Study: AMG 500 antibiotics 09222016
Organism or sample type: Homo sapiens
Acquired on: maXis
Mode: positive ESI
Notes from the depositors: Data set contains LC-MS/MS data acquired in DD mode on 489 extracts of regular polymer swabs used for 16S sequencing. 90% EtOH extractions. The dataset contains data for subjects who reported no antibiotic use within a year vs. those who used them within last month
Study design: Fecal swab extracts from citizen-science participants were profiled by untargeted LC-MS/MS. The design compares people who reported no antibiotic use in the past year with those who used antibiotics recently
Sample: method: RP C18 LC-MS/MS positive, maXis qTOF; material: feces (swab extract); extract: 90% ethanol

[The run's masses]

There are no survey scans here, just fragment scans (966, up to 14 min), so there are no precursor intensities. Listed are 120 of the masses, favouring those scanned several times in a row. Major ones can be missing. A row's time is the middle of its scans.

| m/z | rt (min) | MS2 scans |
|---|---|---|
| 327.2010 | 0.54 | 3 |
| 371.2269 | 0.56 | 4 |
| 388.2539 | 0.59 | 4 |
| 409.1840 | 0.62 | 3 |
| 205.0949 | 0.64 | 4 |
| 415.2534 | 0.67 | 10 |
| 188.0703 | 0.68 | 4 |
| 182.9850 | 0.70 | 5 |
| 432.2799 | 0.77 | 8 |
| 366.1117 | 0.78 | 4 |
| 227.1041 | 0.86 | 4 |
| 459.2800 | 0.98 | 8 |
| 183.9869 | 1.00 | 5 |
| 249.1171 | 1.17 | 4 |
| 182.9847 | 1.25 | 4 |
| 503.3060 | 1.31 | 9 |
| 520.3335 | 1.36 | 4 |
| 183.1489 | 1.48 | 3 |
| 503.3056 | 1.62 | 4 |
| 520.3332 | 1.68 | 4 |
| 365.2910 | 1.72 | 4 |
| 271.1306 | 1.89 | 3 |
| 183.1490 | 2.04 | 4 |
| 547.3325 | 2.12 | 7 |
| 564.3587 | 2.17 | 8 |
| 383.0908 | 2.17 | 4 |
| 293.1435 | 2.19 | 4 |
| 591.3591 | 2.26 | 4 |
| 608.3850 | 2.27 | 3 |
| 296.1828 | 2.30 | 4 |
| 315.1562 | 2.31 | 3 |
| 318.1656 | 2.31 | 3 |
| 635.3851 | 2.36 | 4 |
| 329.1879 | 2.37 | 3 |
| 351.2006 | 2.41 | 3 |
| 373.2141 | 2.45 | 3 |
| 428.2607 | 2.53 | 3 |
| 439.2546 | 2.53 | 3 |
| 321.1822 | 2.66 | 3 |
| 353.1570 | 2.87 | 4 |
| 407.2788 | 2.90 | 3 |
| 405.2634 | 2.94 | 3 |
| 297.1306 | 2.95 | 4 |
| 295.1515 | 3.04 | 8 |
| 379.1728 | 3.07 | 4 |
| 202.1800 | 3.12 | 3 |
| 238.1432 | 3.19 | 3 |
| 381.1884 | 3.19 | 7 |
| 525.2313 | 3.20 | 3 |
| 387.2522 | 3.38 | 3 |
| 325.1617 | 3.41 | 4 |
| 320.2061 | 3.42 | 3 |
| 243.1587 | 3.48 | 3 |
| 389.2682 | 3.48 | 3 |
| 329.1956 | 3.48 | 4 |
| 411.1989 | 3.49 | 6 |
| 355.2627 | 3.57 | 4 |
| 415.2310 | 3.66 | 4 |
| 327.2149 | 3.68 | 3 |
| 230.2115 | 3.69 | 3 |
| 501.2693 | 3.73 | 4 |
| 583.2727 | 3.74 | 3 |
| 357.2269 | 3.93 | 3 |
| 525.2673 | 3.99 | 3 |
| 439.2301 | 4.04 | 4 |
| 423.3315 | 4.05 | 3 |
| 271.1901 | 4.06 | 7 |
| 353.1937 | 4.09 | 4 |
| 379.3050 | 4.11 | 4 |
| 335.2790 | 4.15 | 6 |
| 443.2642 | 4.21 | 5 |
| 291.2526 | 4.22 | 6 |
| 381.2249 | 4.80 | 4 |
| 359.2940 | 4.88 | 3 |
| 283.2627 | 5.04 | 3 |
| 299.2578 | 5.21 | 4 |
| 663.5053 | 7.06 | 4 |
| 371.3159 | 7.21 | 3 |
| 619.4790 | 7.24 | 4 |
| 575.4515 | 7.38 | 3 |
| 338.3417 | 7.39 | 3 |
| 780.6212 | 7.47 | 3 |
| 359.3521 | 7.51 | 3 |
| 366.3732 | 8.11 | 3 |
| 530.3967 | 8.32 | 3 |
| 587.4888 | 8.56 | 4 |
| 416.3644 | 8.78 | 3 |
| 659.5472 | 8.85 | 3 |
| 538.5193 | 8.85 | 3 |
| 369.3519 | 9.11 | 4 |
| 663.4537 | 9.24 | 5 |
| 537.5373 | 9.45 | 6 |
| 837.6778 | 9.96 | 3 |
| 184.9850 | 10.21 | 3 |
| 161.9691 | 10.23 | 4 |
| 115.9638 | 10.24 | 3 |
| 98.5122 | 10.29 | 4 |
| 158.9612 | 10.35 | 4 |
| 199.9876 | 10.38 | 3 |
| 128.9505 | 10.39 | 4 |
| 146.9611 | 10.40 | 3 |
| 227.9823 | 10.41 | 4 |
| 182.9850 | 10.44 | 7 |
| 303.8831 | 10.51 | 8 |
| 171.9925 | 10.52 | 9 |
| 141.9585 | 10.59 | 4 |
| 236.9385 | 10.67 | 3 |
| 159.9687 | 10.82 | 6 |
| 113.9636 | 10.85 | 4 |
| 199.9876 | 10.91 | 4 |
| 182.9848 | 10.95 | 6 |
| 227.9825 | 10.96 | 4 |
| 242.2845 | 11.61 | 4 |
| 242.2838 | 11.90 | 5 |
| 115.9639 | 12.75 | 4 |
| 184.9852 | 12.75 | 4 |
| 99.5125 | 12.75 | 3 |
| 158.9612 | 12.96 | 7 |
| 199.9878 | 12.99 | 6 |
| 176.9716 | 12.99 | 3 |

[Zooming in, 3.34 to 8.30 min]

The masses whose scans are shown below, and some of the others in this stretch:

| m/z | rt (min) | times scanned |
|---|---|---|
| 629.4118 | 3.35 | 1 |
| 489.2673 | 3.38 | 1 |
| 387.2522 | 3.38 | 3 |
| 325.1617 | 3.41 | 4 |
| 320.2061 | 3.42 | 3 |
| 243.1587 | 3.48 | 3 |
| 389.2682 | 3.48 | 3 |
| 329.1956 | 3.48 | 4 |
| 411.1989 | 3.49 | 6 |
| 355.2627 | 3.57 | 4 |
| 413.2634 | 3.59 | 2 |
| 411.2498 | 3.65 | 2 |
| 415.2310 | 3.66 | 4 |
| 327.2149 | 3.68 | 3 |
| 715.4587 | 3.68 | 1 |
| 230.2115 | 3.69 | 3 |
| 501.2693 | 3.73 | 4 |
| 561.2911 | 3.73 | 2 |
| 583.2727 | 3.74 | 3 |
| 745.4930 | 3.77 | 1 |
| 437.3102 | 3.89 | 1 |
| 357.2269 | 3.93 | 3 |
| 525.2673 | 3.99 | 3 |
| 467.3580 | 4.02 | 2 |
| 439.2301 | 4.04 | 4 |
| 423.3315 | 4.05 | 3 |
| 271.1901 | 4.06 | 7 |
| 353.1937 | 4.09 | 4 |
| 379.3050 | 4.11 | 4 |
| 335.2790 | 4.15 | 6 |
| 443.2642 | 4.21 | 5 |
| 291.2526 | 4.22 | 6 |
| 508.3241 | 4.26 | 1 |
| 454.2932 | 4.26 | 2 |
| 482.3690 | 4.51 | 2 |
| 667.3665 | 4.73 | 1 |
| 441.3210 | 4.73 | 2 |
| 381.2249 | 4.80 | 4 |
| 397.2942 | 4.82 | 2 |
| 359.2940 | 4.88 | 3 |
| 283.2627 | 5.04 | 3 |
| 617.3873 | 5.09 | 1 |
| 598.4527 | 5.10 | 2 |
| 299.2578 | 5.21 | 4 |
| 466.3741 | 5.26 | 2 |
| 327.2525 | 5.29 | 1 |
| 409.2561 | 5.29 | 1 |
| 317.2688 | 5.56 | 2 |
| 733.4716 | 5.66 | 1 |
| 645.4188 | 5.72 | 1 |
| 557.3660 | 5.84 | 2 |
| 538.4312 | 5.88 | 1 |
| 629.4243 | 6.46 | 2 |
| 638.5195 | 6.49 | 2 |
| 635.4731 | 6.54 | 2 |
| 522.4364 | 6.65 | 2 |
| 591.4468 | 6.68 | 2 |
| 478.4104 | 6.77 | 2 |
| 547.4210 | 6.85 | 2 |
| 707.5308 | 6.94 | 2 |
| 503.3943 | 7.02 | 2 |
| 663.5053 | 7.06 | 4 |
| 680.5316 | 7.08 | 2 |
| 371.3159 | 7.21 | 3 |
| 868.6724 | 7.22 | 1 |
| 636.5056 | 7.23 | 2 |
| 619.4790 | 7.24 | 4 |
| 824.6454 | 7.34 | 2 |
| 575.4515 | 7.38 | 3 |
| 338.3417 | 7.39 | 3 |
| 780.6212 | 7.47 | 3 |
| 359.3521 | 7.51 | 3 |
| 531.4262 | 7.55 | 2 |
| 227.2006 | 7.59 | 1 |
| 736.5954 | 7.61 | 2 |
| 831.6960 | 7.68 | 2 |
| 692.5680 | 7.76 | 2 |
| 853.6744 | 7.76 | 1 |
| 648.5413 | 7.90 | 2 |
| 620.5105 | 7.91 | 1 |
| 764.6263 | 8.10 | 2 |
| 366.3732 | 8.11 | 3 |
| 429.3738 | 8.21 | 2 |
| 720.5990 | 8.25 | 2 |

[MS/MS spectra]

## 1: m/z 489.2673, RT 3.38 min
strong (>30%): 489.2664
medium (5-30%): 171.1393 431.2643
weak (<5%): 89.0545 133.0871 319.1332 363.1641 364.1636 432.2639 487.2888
Formula: undetermined. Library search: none.

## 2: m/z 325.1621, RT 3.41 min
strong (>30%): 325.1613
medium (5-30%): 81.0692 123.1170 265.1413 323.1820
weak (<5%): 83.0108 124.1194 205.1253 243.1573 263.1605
Ion C15H26NaO6+, likely [M+Na]+ of C15H26O6; structure open.
Peak formulas, by exact mass:
- 81.0692: C6H9+
- 83.0108: C2H4NaO2+
- 123.1170: C9H15+
- 263.1605: C14H24NaO3+ (CH2O3 lost)
- 265.1413: C13H22NaO4+ (C2H4O2 lost)
- 325.1613: precursor
Chance of each structure for C15H26O6 [M+Na]+:
- 0.08 2,2-bis(acetyloxymethyl)heptyl acetate, CCCCCC(COC(C)=O)(COC(C)=O)COC(C)=O
- 0.08 (3,6-diacetyloxy-2,4-dimethylheptyl) acetate, CC(=O)OCC(C)C(OC(C)=O)C(C)CC(C)OC(C)=O
- 0.84 not listed

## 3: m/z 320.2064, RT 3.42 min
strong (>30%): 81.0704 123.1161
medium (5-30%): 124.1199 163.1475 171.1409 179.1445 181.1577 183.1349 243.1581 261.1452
Appears at about the same time as scan 2, and together they fit one molecule, C15H26O6, as [M+Na]+ there and [M+NH4]+ here. That would make the ion C15H30NO6+.
Peak formulas, by exact mass:
- 81.0704: C6H9+
- 123.1161: C9H15+
- 163.1475: C12H19+
- 181.1577: C12H21O+
- 243.1581: C13H23O4+ (C2H7NO2 lost)

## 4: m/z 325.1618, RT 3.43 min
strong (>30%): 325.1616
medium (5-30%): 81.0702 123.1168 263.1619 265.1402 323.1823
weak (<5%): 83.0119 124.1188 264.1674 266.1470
Ion C15H26NaO6+, likely [M+Na]+ of C15H26O6; structure open.
Peak formulas, by exact mass:
- 81.0702: C6H9+
- 83.0119: C4H3O2+
- 123.1168: C9H15+
- 263.1619: C14H24NaO3+ (CH2O3 lost)
- 265.1402: C13H22NaO4+ (C2H4O2 lost)
- 325.1616: precursor
Chance of each structure for C15H26O6 [M+Na]+:
- 0.08 2,2-bis(acetyloxymethyl)heptyl acetate, CCCCCC(COC(C)=O)(COC(C)=O)COC(C)=O
- 0.08 (3,6-diacetyloxy-2,4-dimethylheptyl) acetate, CC(=O)OCC(C)C(OC(C)=O)C(C)CC(C)OC(C)=O
- 0.84 not listed

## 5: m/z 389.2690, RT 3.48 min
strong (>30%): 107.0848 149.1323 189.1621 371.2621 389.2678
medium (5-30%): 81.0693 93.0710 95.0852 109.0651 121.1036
Composition C24H37O4+; not identified further.
Peak formulas, by exact mass:
- 81.0693: C6H9+
- 95.0852: C7H11+
- 107.0848: C8H11+
- 109.0651: C7H9O+
- 149.1323: C11H17+
- 389.2678: precursor

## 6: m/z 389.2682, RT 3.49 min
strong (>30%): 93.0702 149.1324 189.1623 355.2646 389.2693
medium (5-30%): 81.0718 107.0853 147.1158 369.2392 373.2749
Composition C24H37O4+; not identified further.
Peak formulas, by exact mass:
- 93.0702: C7H9+
- 107.0853: C8H11+
- 147.1158: C11H15+
- 149.1324: C11H17+
- 389.2693: precursor

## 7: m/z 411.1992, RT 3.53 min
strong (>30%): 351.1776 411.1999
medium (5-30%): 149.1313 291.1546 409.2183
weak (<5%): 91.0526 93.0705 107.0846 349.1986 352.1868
Ion C19H32NaO8+, likely [M+Na]+ of C19H32O8; structure open.
Peak formulas, by exact mass:
- 93.0705: C7H9+
- 107.0846: C8H11+
- 291.1546: C15H24NaO4+
- 349.1986: C18H30NaO5+ (CH2O3 lost)
- 351.1776: C17H28NaO6+ (C2H4O2 lost)
- 411.1999: precursor

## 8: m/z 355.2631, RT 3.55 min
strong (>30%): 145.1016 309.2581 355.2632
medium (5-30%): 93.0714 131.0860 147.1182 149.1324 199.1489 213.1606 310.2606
Composition C24H35O2+; not identified further.
Peak formulas, by exact mass:
- 131.0860: C10H11+
- 145.1016: C11H13+
- 149.1324: C11H17+
- 199.1489: C15H19+
- 309.2581: C23H33+ (CH2O2 lost)
- 355.2632: precursor

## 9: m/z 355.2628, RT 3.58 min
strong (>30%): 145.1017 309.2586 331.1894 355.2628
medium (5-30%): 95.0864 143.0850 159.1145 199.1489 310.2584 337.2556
Composition C24H35O2+; not identified further.
Peak formulas, by exact mass:
- 95.0864: C7H11+
- 143.0850: C11H11+
- 145.1017: C11H13+
- 199.1489: C15H19+
- 309.2586: C23H33+ (CH2O2 lost)
- 355.2628: precursor

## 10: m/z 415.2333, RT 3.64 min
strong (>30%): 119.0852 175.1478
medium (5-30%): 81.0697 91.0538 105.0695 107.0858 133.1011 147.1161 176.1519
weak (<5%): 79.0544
Ion C21H35O8+, likely [M+H]+ of C21H34O8; structure open.
Peak formulas, by exact mass:
- 79.0544: C6H7+
- 81.0697: C6H9+
- 91.0538: C7H7+
- 105.0695: C8H9+
- 107.0858: C8H11+
- 119.0852: C9H11+
- 133.1011: C10H13+
- 147.1161: C11H15+
- 175.1478: C13H19+
Chance of each structure for C21H34O8 [M+H]+:
- 0.11 CC(=O)OC(C)C=CC1=C(C)CC(OC2OC(CO)C(O)C(O)C2O)CC1(C)C (in silico)
- 0.89 not listed

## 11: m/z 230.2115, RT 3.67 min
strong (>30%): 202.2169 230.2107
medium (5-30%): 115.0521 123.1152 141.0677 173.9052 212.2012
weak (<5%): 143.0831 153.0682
Composition C13H28NO2+; not identified further.
Peak formulas, by exact mass:
- 202.2169: C12H28NO+ (CO lost)
- 212.2012: C13H26NO+ (H2O lost)
- 230.2107: precursor

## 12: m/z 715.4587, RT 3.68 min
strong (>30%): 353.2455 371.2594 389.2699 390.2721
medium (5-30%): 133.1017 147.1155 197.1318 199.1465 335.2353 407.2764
By mass alone: 133.1017 C10H13+. Formula: undetermined. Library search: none.

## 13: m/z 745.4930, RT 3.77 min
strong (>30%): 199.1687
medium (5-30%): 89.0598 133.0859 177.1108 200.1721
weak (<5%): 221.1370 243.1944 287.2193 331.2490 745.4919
[M+H]+ of C36H72O15; best candidate, uncertain: CCCCCCCCCC(=O)OCCOCCOCCOCCOCCOCCOCCOCCOCCOCCOCCOCCOCCO.
Peak formulas, by exact mass:
- 89.0598: C4H9O2+
- 133.0859: C6H13O3+
- 199.1687: C12H23O2+
- 745.4919: precursor
Chance of each structure for C36H72O15 [M+H]+:
- 0.68 CCCCCCCCCC(=O)OCCOCCOCCOCCOCCOCCOCCOCCOCCOCCOCCOCCOCCO
- 0.32 not listed

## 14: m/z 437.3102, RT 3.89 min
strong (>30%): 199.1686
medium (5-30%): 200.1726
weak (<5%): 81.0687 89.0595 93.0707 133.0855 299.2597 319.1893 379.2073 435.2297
[M+H]+ of C22H44O8; best candidate, uncertain: CCCCCCCCCC(=O)OCCOCCOCCOCCOCCOCCO.
Peak formulas, by exact mass:
- 89.0595: C4H9O2+
- 199.1686: C12H23O2+
Chance of each structure for C22H44O8 [M+H]+:
- 0.57 CCCCCCCCCC(=O)OCCOCCOCCOCCOCCOCCO
- 0.43 not listed

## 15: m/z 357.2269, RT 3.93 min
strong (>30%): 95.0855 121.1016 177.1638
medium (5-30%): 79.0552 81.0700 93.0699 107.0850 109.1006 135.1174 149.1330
Ion C19H33O6+, likely [M+H]+ of C19H32O6; structure open.
Peak formulas, by exact mass:
- 79.0552: C6H7+
- 81.0700: C6H9+
- 93.0699: C7H9+
- 95.0855: C7H11+
- 107.0850: C8H11+
- 109.1006: C8H13+
- 121.1016: C9H13+
- 135.1174: C10H15+
- 149.1330: C11H17+
- 177.1638: C13H21+

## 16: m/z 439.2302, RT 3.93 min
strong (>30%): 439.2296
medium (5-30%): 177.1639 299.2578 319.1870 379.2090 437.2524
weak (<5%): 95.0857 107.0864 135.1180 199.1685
Ion C21H36NaO8+, likely [M+Na]+ of C21H36O8; structure open.
Peak formulas, by exact mass:
- 95.0857: C7H11+
- 107.0864: C8H11+
- 177.1639: C13H21+
- 199.1685: C12H23O2+
- 299.2578: C18H35O3+
- 319.1870: C17H28NaO4+
- 379.2090: C19H32NaO6+ (C2H4O2 lost)
- 439.2296: precursor

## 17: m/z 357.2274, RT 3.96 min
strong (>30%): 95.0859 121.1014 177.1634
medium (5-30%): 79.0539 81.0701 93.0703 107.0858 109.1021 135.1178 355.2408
Ion C19H33O6+, likely [M+H]+ of C19H32O6; structure open.
Peak formulas, by exact mass:
- 79.0539: C6H7+
- 81.0701: C6H9+
- 93.0703: C7H9+
- 95.0859: C7H11+
- 107.0858: C8H11+
- 109.1021: C8H13+
- 121.1014: C9H13+
- 177.1634: C13H21+

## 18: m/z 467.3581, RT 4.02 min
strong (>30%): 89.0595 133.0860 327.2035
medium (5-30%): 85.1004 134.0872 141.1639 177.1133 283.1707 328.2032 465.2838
Ion C24H51O8+, likely [M+H]+ of C24H50O8; structure open.
Peak formulas, by exact mass:
- 85.1004: C6H13+
- 89.0595: C4H9O2+
- 133.0860: C6H13O3+
- 141.1639: C10H21+
Chance of each structure for C24H50O8 [M+H]+:
- 0.45 CCCCCCCCCCOCCOCCOCCOCCOCCOCCOCCO
- 0.55 not listed

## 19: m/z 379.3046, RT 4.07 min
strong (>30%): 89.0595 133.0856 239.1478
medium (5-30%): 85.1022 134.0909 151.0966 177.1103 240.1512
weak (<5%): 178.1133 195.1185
Ion C20H43O6+, likely [M+H]+ of C20H42O6; structure open.
Peak formulas, by exact mass:
- 89.0595: C4H9O2+
- 133.0856: C6H13O3+
- 151.0966: C6H15O4+
- 239.1478: C10H23O6+
Chance of each structure for C20H42O6 [M+H]+:
- 0.43 2-[2-[2-[2-(2-decoxyethoxy)ethoxy]ethoxy]ethoxy]ethanol, CCCCCCCCCCOCCOCCOCCOCCOCCO
- 0.17 CCCCCCCCC(C)OCCOCCOCCOCCOCCO
- 0.04 CCCCCCC(C)CCOCCOCCOCCOCCOCCO
- 0.36 not listed

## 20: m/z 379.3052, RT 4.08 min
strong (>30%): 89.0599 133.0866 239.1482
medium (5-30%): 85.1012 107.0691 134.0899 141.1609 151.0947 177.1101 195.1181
Ion C20H43O6+, likely [M+H]+ of C20H42O6; structure open.
Peak formulas, by exact mass:
- 85.1012: C6H13+
- 89.0599: C4H9O2+
- 133.0866: C6H13O3+
- 239.1482: C10H23O6+
Chance of each structure for C20H42O6 [M+H]+:
- 0.43 2-[2-[2-[2-(2-decoxyethoxy)ethoxy]ethoxy]ethoxy]ethanol, CCCCCCCCCCOCCOCCOCCOCCOCCO
- 0.17 CCCCCCCCC(C)OCCOCCOCCOCCOCCO
- 0.04 CCCCCCC(C)CCOCCOCCOCCOCCOCCO
- 0.36 not listed

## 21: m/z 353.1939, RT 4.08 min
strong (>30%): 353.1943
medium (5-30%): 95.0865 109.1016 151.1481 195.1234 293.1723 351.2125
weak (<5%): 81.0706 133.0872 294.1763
Ion C17H30NaO6+, likely [M+Na]+ of C17H30O6; structure open.
Peak formulas, by exact mass:
- 81.0706: C6H9+
- 95.0865: C7H11+
- 109.1016: C8H13+
- 151.1481: C11H19+
- 195.1234: C8H19O5+
- 293.1723: C15H26NaO4+ (C2H4O2 lost)
- 353.1943: precursor
Chance of each structure for C17H30O6 [M+Na]+:
- 0.05 CCCCCCCCC(OC(C)=O)C(COC(C)=O)OC(C)=O (in silico)
- 0.05 2,2-bis(acetyloxymethyl)nonyl acetate, CCCCCCCC(COC(C)=O)(COC(C)=O)COC(C)=O
- 0.90 not listed

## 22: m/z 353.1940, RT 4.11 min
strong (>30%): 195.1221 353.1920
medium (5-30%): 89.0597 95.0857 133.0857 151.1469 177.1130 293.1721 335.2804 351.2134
Ion C17H30NaO6+, likely [M+Na]+ of C17H30O6; structure open.
Peak formulas, by exact mass:
- 89.0597: C4H9O2+
- 95.0857: C7H11+
- 133.0857: C6H13O3+
- 177.1130: C8H17O4+
- 195.1221: C8H19O5+
- 293.1721: C15H26NaO4+ (C2H4O2 lost)
- 353.1920: precursor
Chance of each structure for C17H30O6 [M+Na]+:
- 0.05 CCCCCCCCC(OC(C)=O)C(COC(C)=O)OC(C)=O (in silico)
- 0.05 2,2-bis(acetyloxymethyl)nonyl acetate, CCCCCCCC(COC(C)=O)(COC(C)=O)COC(C)=O
- 0.90 not listed

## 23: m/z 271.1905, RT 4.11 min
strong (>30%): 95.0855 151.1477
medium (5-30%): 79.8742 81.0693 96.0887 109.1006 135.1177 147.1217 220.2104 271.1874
Ion C15H27O4+, likely [M+H]+ of C15H26O4; structure open.
Peak formulas, by exact mass:
- 81.0693: C6H9+
- 95.0855: C7H11+
- 109.1006: C8H13+
- 135.1177: C10H15+
- 151.1477: C11H19+
- 271.1874: precursor
Chance of each structure for C15H26O4 [M+H]+:
- 0.08 [(Z)-2-acetyloxyundec-5-enyl] acetate, CCCCCC=CCCC(COC(C)=O)OC(C)=O
- 0.04 CC(=O)OCCC1C(C)(C)CCCC1(C)OC(C)=O
- 0.03 CCCCCC=CCC(CCOC(C)=O)OC(C)=O (in silico)
- 0.85 not listed

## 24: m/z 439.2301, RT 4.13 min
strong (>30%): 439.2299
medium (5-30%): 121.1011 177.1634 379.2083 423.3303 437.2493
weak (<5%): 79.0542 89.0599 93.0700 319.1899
Ion C21H36NaO8+, likely [M+Na]+ of C21H36O8; structure open.
Peak formulas, by exact mass:
- 79.0542: C6H7+
- 89.0599: C4H9O2+
- 93.0700: C7H9+
- 121.1011: C9H13+
- 177.1634: C13H21+
- 319.1899: C19H27O4+
- 379.2083: C19H32NaO6+ (C2H4O2 lost)
- 439.2299: precursor

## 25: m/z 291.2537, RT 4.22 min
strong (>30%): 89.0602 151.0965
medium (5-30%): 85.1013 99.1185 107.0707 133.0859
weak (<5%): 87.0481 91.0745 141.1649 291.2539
Ion C16H35O4+, likely [M+H]+ of C16H34O4; structure open.
Peak formulas, by exact mass:
- 85.1013: C6H13+
- 107.0707: C4H11O3+
- 151.0965: C6H15O4+
- 291.2539: precursor

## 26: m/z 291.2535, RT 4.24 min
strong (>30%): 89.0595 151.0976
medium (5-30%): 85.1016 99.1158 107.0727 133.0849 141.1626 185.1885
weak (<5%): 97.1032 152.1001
Ion C16H35O4+, likely [M+H]+ of C16H34O4; structure open.
Peak formulas, by exact mass:
- 85.1016: C6H13+
- 99.1158: C7H15+

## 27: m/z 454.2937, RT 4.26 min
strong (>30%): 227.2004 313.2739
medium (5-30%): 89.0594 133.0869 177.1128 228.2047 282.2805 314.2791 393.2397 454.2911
Fragments are those of a lysophosphatidylethanolamine. Mass fits LPE 16:0, C21H44NO7P, as [M+H]+. Branching and the place of the chain on the backbone are not determined.
Peak formulas, by exact mass:
- 89.0594: C4H9O2+
- 177.1128: C8H17O4+
- 227.2004: C14H27O2+
- 282.2805: C18H36NO+
- 313.2739: C19H37O3+
- 393.2397: C19H38O6P+ (C2H7NO lost)
- 454.2911: precursor

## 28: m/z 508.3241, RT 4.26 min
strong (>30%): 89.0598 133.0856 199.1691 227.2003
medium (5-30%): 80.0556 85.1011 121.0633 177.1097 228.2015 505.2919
By mass alone: 89.0598 C4H9O2+, 85.1011 C6H13+. Formula: undetermined. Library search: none.

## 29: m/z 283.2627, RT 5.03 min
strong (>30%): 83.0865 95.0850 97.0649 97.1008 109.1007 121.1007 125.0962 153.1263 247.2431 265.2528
Composition C18H35O2+; not identified further. Possibly formed in the source.
Peak formulas, by exact mass:
- 83.0865: C6H11+
- 95.0850: C7H11+
- 97.0649: C6H9O+
- 97.1008: C7H13+
- 109.1007: C8H13+
- 121.1007: C9H13+
- 125.0962: C8H13O+
- 153.1263: C10H17O+
- 247.2431: C18H31+ (2 H2O lost)
- 265.2528: C18H33O+ (H2O lost)

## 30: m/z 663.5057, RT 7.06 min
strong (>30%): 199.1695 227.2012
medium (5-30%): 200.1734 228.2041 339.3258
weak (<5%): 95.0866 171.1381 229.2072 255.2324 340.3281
Composition C36H71O10+; not identified further. Another ion of the same compound would help confirm this.
Peak formulas, by exact mass:
- 199.1695: C12H23O2+
- 227.2012: C14H27O2+
- 339.3258: C22H43O2+

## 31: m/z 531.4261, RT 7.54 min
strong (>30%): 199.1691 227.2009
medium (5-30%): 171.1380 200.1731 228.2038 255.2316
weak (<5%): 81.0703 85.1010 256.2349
Tentative composition C30H59O7+.
Peak formulas, by exact mass:
- 171.1380: C10H19O2+
- 199.1691: C12H23O2+
- 227.2009: C14H27O2+
- 255.2316: C16H31O2+
Chance of each structure for C30H58O7 [M+H]+:
- 0.48 CCCCCCCCCCCC(=O)OCCOCCOCCOCCOC(=O)CCCCCCCCC
- 0.52 not listed

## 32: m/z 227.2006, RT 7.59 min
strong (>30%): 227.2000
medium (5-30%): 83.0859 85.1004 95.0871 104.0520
Ion C14H27O2+, likely [M+H]+ of C14H26O2; structure open.
Peak formulas, by exact mass:
- 83.0859: C6H11+
- 85.1004: C6H13+
- 227.2000: precursor
Chance of each structure for C14H26O2 [M+H]+:
- 0.26 loxanast, CC(C)CCCC1CCC(C)(C(=O)O)CC1
- 0.12 9E-Dodecenyl acetate, CCC=CCCCCCCCCOC(C)=O
- 0.62 not listed

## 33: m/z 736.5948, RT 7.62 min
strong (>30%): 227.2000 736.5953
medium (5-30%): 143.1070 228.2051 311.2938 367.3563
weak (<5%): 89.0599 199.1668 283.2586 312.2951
By mass alone: 143.1070 C8H15O2+, 89.0599 C4H9O2+. Formula: undetermined. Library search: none.

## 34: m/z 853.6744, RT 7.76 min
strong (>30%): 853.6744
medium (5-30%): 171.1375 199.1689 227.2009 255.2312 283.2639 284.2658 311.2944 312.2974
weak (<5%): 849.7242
Tentatively CCCCCCCCCCCCCCCCCC(=O)OCCOCCOCCOCCOCCOCCOCCOC(=O)CCCCCCCCCCCCCCC or a related isomer (C48H94O10, [M+Na]+). Another ion of the same compound would help confirm this.
Peak formulas, by exact mass:
- 171.1375: C10H19O2+
- 199.1689: C12H23O2+
- 227.2009: C14H27O2+
- 255.2312: C16H31O2+
- 283.2639: C18H35O2+
- 311.2944: C20H39O2+
- 853.6744: precursor

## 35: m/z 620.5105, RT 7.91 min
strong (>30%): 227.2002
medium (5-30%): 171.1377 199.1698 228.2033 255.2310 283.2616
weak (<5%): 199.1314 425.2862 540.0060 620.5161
Tentatively CCCCCCCCCCCC(=O)OCCOCCOCCOCCOCCOC(=O)CCCCCCCCCCC or a related isomer (C34H66O8, [M+NH4]+).
Peak formulas, by exact mass:
- 171.1377: C10H19O2+
- 199.1698: C12H23O2+
- 227.2002: C14H27O2+
- 255.2310: C16H31O2+
- 283.2616: C18H35O2+
- 620.5161: precursor

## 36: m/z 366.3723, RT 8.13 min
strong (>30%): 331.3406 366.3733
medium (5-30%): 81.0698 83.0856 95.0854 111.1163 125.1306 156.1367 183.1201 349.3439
Tentative composition C24H48NO+.

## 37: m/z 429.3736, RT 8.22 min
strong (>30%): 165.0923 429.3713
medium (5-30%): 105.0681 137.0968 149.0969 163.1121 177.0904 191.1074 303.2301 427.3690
Composition C29H49O2+; not identified further. This scan alone may not settle the call.

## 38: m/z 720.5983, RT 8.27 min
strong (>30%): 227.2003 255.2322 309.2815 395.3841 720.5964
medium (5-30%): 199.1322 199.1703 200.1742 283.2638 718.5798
Tentative composition C40H82NO9+.

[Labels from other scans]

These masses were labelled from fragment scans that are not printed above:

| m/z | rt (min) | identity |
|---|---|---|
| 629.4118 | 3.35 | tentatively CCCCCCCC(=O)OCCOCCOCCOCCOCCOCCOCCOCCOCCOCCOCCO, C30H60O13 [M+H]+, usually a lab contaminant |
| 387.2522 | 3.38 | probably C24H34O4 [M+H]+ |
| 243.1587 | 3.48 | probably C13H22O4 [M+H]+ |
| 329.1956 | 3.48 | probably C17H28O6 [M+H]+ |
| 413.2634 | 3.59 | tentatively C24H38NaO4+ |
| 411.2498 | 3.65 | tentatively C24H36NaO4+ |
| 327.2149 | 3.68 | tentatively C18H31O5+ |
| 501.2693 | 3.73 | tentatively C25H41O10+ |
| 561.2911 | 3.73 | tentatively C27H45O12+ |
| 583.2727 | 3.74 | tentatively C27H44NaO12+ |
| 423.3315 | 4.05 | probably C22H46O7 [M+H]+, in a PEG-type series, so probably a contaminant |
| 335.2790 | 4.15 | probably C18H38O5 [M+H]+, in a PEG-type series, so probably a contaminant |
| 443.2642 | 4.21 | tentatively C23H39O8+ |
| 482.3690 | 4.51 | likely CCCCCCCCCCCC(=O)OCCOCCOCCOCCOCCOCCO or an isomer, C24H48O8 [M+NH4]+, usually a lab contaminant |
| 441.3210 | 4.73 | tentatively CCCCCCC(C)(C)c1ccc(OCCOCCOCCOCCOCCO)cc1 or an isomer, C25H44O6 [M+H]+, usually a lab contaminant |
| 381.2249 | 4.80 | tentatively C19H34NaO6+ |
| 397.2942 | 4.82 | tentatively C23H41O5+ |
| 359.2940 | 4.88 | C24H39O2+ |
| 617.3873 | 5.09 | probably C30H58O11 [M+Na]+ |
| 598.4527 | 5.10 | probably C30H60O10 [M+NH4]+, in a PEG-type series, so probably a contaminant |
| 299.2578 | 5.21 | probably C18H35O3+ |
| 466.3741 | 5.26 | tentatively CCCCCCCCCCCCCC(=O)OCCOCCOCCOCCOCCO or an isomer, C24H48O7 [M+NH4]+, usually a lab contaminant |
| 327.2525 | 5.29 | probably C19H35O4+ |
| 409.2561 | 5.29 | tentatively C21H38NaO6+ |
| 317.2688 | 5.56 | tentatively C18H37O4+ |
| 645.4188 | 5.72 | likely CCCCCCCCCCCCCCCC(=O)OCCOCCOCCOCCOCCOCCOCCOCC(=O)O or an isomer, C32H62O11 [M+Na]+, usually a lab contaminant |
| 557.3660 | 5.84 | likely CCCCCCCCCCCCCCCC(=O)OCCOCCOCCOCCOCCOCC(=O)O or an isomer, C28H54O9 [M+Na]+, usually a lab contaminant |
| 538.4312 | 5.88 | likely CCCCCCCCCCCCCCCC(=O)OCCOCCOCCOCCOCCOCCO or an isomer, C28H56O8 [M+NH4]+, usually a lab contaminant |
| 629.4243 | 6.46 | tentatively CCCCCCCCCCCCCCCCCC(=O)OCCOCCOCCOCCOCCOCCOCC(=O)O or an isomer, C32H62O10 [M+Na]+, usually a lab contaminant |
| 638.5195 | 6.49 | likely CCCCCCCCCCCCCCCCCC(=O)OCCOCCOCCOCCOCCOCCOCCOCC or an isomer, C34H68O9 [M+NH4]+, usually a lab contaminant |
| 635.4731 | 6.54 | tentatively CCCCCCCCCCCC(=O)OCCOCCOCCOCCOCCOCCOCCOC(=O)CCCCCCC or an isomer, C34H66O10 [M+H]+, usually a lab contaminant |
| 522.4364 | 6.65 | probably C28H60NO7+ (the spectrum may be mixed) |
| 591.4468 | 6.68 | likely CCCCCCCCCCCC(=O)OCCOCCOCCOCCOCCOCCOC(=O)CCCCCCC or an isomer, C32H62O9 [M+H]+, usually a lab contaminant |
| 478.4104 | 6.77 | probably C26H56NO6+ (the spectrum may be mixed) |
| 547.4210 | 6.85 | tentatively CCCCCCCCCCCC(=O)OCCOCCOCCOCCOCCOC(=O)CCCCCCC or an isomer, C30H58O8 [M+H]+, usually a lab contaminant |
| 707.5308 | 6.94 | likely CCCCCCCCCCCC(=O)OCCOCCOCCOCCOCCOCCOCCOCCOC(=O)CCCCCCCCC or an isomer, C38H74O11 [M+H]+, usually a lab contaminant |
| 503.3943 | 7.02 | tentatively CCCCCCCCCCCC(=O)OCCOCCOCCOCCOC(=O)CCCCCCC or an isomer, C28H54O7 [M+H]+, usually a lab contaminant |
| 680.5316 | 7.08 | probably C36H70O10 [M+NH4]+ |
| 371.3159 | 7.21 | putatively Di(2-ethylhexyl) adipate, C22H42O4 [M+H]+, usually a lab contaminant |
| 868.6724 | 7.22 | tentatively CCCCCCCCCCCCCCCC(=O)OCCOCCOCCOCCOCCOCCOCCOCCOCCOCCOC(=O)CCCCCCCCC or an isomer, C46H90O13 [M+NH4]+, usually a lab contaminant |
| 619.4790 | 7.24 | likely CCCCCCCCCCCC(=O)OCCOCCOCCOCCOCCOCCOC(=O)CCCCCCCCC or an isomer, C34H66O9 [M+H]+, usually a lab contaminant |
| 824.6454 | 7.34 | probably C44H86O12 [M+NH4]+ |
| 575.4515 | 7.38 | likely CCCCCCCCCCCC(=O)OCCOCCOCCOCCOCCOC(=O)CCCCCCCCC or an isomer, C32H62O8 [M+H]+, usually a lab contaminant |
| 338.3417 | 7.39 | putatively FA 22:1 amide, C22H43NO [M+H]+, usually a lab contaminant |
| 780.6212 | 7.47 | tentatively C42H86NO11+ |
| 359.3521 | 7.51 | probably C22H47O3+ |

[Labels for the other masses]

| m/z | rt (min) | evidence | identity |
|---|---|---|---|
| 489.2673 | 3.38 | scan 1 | not assigned |
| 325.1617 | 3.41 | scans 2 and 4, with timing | probably [M+Na]+ of the molecule that gives 320.2061 (C15H26O6) |
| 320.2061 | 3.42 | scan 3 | probably C15H26O6 [M+NH4]+ |
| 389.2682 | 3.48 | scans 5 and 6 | C24H37O4+ |
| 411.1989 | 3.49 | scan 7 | probably C19H32O8 [M+Na]+ |
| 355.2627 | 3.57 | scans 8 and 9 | C24H35O2+ |
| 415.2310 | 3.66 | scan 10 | probably C21H34O8 [M+H]+ |
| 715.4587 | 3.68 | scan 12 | not assigned |
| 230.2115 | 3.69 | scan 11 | C13H28NO2+ |
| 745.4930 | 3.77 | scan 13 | tentatively CCCCCCCCCC(=O)OCCOCCOCCOCCOCCOCCOCCOCCOCCOCCOCCOCCOCCO, C36H72O15 [M+H]+, usually a lab contaminant |
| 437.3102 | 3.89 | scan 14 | tentatively CCCCCCCCCC(=O)OCCOCCOCCOCCOCCOCCO, C22H44O8 [M+H]+, usually a lab contaminant |
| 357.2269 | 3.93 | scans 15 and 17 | probably C19H32O6 [M+H]+ |
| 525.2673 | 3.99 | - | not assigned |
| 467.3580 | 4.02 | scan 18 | probably C24H50O8 [M+H]+, in a PEG-type series, so probably a contaminant |
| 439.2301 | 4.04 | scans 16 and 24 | probably C21H36O8 [M+Na]+ |
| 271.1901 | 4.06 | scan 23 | probably C15H26O4 [M+H]+ |
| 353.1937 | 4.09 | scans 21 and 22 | probably C17H30O6 [M+Na]+ |
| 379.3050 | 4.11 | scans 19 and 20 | probably C20H42O6 [M+H]+, in a PEG-type series, so probably a contaminant |
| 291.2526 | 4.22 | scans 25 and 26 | probably C16H34O4 [M+H]+, in a PEG-type series, so probably a contaminant |
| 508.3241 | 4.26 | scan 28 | not assigned |
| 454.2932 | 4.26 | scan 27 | LPE 16:0, C21H44NO7P [M+H]+ |
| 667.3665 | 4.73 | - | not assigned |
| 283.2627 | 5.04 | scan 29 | C18H35O2+ |
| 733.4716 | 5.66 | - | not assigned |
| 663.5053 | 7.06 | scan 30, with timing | probably [M+H]+ of the molecule that gives 680.5316 (C36H70O10) |
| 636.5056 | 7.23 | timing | probably [M+NH4]+ of the molecule that gives 619.4790 (C34H66O9), usually a lab contaminant |
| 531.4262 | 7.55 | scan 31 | tentatively C30H59O7+, in a PEG-type series, so probably a contaminant |
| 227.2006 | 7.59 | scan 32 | probably C14H26O2 [M+H]+ |
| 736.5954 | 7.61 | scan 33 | not assigned |
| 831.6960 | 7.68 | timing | probably [M+H]+ of the molecule that gives 853.6744 (C48H94O10), usually a lab contaminant |
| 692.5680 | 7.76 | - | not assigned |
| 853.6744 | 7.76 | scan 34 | tentatively CCCCCCCCCCCCCCCCCC(=O)OCCOCCOCCOCCOCCOCCOCCOC(=O)CCCCCCCCCCCCCCC or an isomer, C48H94O10 [M+Na]+, usually a lab contaminant |
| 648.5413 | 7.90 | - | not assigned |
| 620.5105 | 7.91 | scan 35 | tentatively CCCCCCCCCCCC(=O)OCCOCCOCCOCCOCCOC(=O)CCCCCCCCCCC or an isomer, C34H66O8 [M+NH4]+, usually a lab contaminant |
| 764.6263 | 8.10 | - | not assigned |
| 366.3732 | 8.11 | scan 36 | tentatively C24H48NO+ |
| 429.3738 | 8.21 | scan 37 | probably C29H49O2+ |
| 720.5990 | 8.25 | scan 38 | tentatively C40H82NO9+ |

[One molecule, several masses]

- At 3.42 min, 2 masses probably come from one molecule, C15H26O6: 320.2061 [M+NH4]+ and 325.1617 [M+Na]+.
- At 7.08 min, 2 masses probably come from one molecule, C36H70O10: 680.5316 [M+NH4]+ and 663.5053 [M+H]+.
- At 7.24 min, 2 masses probably come from one molecule, likely CCCCCCCCCCCC(=O)OCCOCCOCCOCCOCCOCCOC(=O)CCCCCCCCC or an isomer (C34H66O9), usually a lab contaminant: 619.4790 [M+H]+ and 636.5056 [M+NH4]+.
- At 7.76 min, 2 masses probably come from one molecule, tentatively CCCCCCCCCCCCCCCCCC(=O)OCCOCCOCCOCCOCCOCCOCCOC(=O)CCCCCCCCCCCCCCC or an isomer (C48H94O10), usually a lab contaminant: 853.6744 [M+Na]+ and 831.6960 [M+H]+.